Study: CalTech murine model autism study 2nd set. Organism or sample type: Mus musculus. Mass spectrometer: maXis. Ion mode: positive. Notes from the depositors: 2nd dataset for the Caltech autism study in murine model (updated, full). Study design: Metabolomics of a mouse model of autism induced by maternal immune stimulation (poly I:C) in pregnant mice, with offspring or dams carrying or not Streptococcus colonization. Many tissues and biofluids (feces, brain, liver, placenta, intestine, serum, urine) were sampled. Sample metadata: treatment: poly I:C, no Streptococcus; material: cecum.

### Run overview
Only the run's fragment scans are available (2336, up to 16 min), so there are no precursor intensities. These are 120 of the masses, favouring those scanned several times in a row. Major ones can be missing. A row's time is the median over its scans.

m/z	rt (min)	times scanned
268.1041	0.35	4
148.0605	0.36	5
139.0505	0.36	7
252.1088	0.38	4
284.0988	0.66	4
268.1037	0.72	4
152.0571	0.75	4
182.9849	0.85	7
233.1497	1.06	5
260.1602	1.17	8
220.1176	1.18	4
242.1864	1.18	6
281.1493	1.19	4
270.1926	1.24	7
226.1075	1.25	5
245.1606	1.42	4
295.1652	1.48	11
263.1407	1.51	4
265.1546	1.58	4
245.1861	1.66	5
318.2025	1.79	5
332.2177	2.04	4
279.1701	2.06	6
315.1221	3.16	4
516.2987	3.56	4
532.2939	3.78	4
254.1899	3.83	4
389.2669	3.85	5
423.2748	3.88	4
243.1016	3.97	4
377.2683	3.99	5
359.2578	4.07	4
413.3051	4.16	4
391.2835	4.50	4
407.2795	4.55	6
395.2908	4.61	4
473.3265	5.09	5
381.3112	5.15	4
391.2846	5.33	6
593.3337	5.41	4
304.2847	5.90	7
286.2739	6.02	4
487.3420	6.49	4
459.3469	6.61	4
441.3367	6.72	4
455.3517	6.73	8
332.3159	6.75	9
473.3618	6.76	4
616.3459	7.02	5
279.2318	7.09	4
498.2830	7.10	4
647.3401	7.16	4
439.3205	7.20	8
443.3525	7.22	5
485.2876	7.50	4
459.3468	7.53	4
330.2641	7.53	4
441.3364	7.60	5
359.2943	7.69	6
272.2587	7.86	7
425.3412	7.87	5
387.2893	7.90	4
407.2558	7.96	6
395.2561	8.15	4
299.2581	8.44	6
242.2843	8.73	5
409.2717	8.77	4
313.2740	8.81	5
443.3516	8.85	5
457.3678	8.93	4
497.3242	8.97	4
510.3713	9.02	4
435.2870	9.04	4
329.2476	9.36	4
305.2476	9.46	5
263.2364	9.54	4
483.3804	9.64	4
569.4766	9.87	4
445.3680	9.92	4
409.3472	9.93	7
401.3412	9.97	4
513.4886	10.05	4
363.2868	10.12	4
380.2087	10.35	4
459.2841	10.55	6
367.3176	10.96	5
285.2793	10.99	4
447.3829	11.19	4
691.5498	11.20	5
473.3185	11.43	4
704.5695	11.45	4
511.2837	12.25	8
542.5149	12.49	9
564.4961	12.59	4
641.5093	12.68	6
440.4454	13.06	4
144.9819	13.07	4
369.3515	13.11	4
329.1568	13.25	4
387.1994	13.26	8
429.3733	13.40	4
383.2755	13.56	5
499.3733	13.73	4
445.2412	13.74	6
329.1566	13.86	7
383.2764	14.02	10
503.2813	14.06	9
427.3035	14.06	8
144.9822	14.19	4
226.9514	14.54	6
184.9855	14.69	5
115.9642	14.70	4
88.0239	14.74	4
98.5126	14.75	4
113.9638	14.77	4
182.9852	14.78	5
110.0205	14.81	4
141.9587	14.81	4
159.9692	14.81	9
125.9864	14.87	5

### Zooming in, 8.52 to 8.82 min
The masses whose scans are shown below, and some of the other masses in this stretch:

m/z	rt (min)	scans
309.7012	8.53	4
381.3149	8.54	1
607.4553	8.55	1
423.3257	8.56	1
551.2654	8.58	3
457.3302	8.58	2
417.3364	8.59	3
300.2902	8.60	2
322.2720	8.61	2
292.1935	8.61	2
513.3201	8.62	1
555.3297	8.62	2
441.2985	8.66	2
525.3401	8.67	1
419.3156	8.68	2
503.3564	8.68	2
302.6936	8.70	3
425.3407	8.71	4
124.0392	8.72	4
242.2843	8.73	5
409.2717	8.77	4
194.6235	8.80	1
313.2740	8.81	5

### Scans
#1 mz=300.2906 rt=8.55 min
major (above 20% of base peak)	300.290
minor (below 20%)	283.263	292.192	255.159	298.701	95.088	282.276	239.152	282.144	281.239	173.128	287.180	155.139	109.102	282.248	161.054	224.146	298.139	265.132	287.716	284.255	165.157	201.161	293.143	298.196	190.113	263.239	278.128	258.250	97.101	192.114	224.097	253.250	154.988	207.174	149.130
Best ion formula, uncertain: C18H38NO2+.

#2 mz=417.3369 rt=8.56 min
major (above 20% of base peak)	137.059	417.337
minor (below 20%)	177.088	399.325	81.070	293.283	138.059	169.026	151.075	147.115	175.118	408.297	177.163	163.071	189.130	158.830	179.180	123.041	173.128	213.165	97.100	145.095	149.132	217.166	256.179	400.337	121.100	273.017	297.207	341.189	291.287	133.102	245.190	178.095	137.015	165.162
Likely formula C27H44O3 ([M+H]+, ion C27H45O3+). Confidence 0.80.
Fragment ions:
- 417.337 C27H45O3+ (precursor)
- 399.325 C27H43O2+
- 151.075 C9H11O2+
- 137.059 C8H9O2+
- 81.070 C6H9+

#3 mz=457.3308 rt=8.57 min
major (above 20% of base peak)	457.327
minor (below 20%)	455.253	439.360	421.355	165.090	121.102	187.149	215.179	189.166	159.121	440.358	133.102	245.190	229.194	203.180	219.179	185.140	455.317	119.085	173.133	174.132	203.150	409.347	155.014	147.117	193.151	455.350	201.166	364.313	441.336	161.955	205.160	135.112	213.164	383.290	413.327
Mass differences fit HCl to 421.355. Small ions: 147.117 C11H15+, 119.085 C9H11+.

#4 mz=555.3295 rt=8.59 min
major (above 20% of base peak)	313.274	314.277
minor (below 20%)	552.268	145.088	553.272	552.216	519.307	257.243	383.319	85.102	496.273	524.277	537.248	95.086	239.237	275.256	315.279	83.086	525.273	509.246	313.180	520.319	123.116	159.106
Likely formula C26H51O10P ([M+H]+, ion C26H52O10P+). Confidence 0.94. Class: Glycerophospholipids.
Fragment ions:
- 313.274 C19H37O3+

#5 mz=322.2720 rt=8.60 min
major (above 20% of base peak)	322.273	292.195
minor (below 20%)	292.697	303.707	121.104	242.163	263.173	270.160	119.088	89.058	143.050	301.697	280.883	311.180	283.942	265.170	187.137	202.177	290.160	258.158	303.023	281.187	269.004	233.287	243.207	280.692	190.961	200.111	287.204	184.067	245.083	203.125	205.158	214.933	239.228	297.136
Composition C18H37NNaO2+; not identified further. Another ion of the same compound would help confirm this.

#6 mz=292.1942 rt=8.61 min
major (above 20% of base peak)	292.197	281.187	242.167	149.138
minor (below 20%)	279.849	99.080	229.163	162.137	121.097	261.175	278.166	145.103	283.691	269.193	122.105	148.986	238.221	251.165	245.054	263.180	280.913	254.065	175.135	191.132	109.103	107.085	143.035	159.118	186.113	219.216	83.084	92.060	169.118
Small ions: 121.097 C4H13N2O2+, 99.080 C6H11O+.

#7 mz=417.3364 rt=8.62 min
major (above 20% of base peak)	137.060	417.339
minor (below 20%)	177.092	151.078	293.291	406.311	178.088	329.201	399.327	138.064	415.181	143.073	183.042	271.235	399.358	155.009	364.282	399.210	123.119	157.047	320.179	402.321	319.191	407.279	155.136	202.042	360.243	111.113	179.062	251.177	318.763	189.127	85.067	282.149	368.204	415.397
Likely formula C27H44O3 ([M+H]+, ion C27H45O3+). Confidence 0.78.
Fragment ions:
- 417.339 C27H45O3+ (precursor)
- 399.327 C27H43O2+
- 177.092 C11H13O2+
- 137.060 C8H9O2+

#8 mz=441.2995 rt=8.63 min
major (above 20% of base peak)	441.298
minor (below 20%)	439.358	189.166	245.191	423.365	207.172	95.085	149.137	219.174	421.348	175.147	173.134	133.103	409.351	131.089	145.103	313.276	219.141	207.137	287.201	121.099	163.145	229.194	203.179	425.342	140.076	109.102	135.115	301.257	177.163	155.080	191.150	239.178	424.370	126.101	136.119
Best ion formula, uncertain: C28H41O4+.

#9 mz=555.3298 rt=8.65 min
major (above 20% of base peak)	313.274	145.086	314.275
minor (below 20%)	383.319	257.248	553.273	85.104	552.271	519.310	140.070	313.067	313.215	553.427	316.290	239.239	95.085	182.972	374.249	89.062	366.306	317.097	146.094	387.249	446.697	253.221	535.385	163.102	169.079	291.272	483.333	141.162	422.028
Likely formula C26H51O10P ([M+H]+, ion C26H52O10P+). Confidence 0.96. Class: Glycerophospholipids.
Fragment ions:
- 313.274 C19H37O3+
- 145.086 C7H13O3+

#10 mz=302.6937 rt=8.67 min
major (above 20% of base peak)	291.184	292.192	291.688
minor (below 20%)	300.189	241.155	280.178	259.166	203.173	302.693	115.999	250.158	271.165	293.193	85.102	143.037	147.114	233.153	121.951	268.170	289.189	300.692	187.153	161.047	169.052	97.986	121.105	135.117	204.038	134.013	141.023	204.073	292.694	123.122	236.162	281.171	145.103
Small ions: 85.102 C6H13+.

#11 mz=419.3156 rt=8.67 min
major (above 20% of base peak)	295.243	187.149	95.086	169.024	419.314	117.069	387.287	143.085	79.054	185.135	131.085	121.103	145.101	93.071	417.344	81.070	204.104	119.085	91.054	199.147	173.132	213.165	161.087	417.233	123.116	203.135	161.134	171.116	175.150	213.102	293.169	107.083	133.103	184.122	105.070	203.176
Best ion formula, uncertain: C26H43O4+.

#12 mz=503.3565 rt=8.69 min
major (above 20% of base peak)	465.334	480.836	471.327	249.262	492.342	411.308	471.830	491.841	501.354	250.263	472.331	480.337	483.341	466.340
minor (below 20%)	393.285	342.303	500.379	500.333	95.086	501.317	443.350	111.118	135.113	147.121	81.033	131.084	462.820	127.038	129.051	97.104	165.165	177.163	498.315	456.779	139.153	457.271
Small ions: 135.113 C5H15N2O2+, 95.086 C7H11+.

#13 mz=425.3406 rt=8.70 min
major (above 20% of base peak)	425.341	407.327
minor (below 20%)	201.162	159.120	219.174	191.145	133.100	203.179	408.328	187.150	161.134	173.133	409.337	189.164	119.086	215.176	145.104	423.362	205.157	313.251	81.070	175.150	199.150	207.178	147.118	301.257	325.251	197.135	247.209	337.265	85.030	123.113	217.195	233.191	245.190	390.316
Composition C29H45O2+; not identified further. This scan alone may not settle the call.

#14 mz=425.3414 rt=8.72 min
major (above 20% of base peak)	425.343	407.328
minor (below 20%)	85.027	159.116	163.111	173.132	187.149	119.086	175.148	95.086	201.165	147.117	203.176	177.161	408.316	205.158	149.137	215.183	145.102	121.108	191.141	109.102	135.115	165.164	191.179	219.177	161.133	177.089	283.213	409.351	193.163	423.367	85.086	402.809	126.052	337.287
Best ion formula, uncertain: C29H45O2+.

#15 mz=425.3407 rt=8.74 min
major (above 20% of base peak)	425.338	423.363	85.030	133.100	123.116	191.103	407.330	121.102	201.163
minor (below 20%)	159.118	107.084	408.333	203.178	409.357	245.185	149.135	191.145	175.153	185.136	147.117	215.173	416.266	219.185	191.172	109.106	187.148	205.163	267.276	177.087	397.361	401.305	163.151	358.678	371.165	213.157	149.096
Mass differences fit H2O to 407.330. Small ions: 147.117 C11H15+, 121.102 C9H13+.

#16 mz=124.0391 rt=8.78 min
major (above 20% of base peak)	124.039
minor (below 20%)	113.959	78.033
Best ion formula, uncertain: C6H6NO2+. This scan alone may not settle the call.

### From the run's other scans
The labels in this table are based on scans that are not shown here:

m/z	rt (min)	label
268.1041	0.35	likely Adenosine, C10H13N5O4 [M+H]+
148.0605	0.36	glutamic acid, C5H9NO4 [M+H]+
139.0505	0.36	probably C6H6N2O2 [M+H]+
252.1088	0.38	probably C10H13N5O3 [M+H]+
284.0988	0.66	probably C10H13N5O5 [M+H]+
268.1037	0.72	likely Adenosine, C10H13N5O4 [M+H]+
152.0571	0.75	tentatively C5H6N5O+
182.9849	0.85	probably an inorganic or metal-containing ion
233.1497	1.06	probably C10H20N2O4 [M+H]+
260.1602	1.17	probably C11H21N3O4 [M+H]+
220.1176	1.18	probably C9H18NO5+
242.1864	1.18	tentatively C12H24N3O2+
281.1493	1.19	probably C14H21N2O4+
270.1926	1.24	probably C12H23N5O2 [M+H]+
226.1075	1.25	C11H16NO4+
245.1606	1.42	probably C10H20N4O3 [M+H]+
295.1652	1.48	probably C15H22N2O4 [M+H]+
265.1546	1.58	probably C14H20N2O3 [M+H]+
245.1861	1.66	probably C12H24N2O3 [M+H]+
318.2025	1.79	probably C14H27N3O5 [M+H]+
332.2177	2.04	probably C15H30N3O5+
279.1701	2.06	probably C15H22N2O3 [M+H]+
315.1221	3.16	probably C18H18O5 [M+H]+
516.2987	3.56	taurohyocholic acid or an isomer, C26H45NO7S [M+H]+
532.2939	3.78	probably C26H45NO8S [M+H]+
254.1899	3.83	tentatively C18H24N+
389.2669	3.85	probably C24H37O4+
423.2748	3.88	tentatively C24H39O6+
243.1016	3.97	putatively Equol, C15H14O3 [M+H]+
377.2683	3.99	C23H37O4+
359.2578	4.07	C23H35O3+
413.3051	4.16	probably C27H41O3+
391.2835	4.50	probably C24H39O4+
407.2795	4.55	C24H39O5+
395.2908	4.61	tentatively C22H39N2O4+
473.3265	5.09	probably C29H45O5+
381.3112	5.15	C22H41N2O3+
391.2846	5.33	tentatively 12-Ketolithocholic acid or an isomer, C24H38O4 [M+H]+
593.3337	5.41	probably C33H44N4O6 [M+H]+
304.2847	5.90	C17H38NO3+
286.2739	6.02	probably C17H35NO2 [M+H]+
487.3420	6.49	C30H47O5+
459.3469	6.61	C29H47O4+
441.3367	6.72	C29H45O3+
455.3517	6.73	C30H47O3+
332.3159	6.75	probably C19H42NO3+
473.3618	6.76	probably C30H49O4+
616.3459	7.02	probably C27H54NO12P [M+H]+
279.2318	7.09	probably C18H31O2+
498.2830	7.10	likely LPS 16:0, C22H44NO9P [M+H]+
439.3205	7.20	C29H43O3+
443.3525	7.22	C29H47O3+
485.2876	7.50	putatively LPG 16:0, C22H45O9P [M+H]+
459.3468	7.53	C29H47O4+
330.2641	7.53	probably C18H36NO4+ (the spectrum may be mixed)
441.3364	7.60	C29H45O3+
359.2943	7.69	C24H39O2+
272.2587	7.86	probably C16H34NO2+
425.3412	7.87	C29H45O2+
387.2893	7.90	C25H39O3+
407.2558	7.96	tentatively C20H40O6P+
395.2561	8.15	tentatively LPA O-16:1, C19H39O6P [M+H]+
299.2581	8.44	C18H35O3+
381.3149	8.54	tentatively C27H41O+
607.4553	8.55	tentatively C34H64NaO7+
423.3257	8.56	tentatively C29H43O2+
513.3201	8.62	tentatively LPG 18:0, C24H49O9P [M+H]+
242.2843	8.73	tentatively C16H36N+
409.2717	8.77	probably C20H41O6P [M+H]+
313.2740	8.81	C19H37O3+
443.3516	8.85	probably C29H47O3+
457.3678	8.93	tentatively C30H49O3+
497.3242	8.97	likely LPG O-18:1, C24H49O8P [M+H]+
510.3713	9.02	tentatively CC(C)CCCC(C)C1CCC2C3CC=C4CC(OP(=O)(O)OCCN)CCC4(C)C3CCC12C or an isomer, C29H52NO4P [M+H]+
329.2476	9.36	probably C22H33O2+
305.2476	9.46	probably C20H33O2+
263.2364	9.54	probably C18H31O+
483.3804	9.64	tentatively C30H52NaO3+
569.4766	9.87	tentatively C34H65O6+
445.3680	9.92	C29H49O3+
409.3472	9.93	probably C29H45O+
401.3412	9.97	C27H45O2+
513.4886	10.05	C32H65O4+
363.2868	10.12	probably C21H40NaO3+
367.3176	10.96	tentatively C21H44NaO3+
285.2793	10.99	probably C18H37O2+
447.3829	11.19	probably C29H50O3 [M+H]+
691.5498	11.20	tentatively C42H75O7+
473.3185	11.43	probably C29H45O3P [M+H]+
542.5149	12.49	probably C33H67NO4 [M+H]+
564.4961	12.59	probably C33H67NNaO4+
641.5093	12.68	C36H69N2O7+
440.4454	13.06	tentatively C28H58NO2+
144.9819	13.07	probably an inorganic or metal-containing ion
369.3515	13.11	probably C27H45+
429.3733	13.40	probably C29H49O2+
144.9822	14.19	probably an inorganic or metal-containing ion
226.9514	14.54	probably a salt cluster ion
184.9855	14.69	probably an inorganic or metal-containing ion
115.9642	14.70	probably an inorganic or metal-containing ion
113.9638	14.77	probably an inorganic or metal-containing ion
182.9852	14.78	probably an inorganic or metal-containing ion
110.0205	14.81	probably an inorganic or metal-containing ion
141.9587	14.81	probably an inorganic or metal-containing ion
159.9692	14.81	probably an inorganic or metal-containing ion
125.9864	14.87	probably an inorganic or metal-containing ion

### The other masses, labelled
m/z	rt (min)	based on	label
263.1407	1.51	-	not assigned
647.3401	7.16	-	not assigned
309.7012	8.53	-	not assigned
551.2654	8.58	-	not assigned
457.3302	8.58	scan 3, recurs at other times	not assigned (perhaps background, or a peak's tail)
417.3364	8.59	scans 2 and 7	probably C27H44O3 [M+H]+
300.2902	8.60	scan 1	tentatively C18H38NO2+
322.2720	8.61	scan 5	probably C18H37NNaO2+
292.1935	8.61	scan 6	not assigned
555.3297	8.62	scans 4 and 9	probably C26H51O10P [M+H]+
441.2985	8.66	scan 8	tentatively C28H41O4+
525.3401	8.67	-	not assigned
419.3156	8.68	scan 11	tentatively C26H43O4+
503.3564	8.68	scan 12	not assigned
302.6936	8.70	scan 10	not assigned
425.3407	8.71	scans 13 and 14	probably C29H45O2+
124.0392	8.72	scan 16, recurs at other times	tentatively C6H6NO2+ (perhaps background, or a peak's tail)
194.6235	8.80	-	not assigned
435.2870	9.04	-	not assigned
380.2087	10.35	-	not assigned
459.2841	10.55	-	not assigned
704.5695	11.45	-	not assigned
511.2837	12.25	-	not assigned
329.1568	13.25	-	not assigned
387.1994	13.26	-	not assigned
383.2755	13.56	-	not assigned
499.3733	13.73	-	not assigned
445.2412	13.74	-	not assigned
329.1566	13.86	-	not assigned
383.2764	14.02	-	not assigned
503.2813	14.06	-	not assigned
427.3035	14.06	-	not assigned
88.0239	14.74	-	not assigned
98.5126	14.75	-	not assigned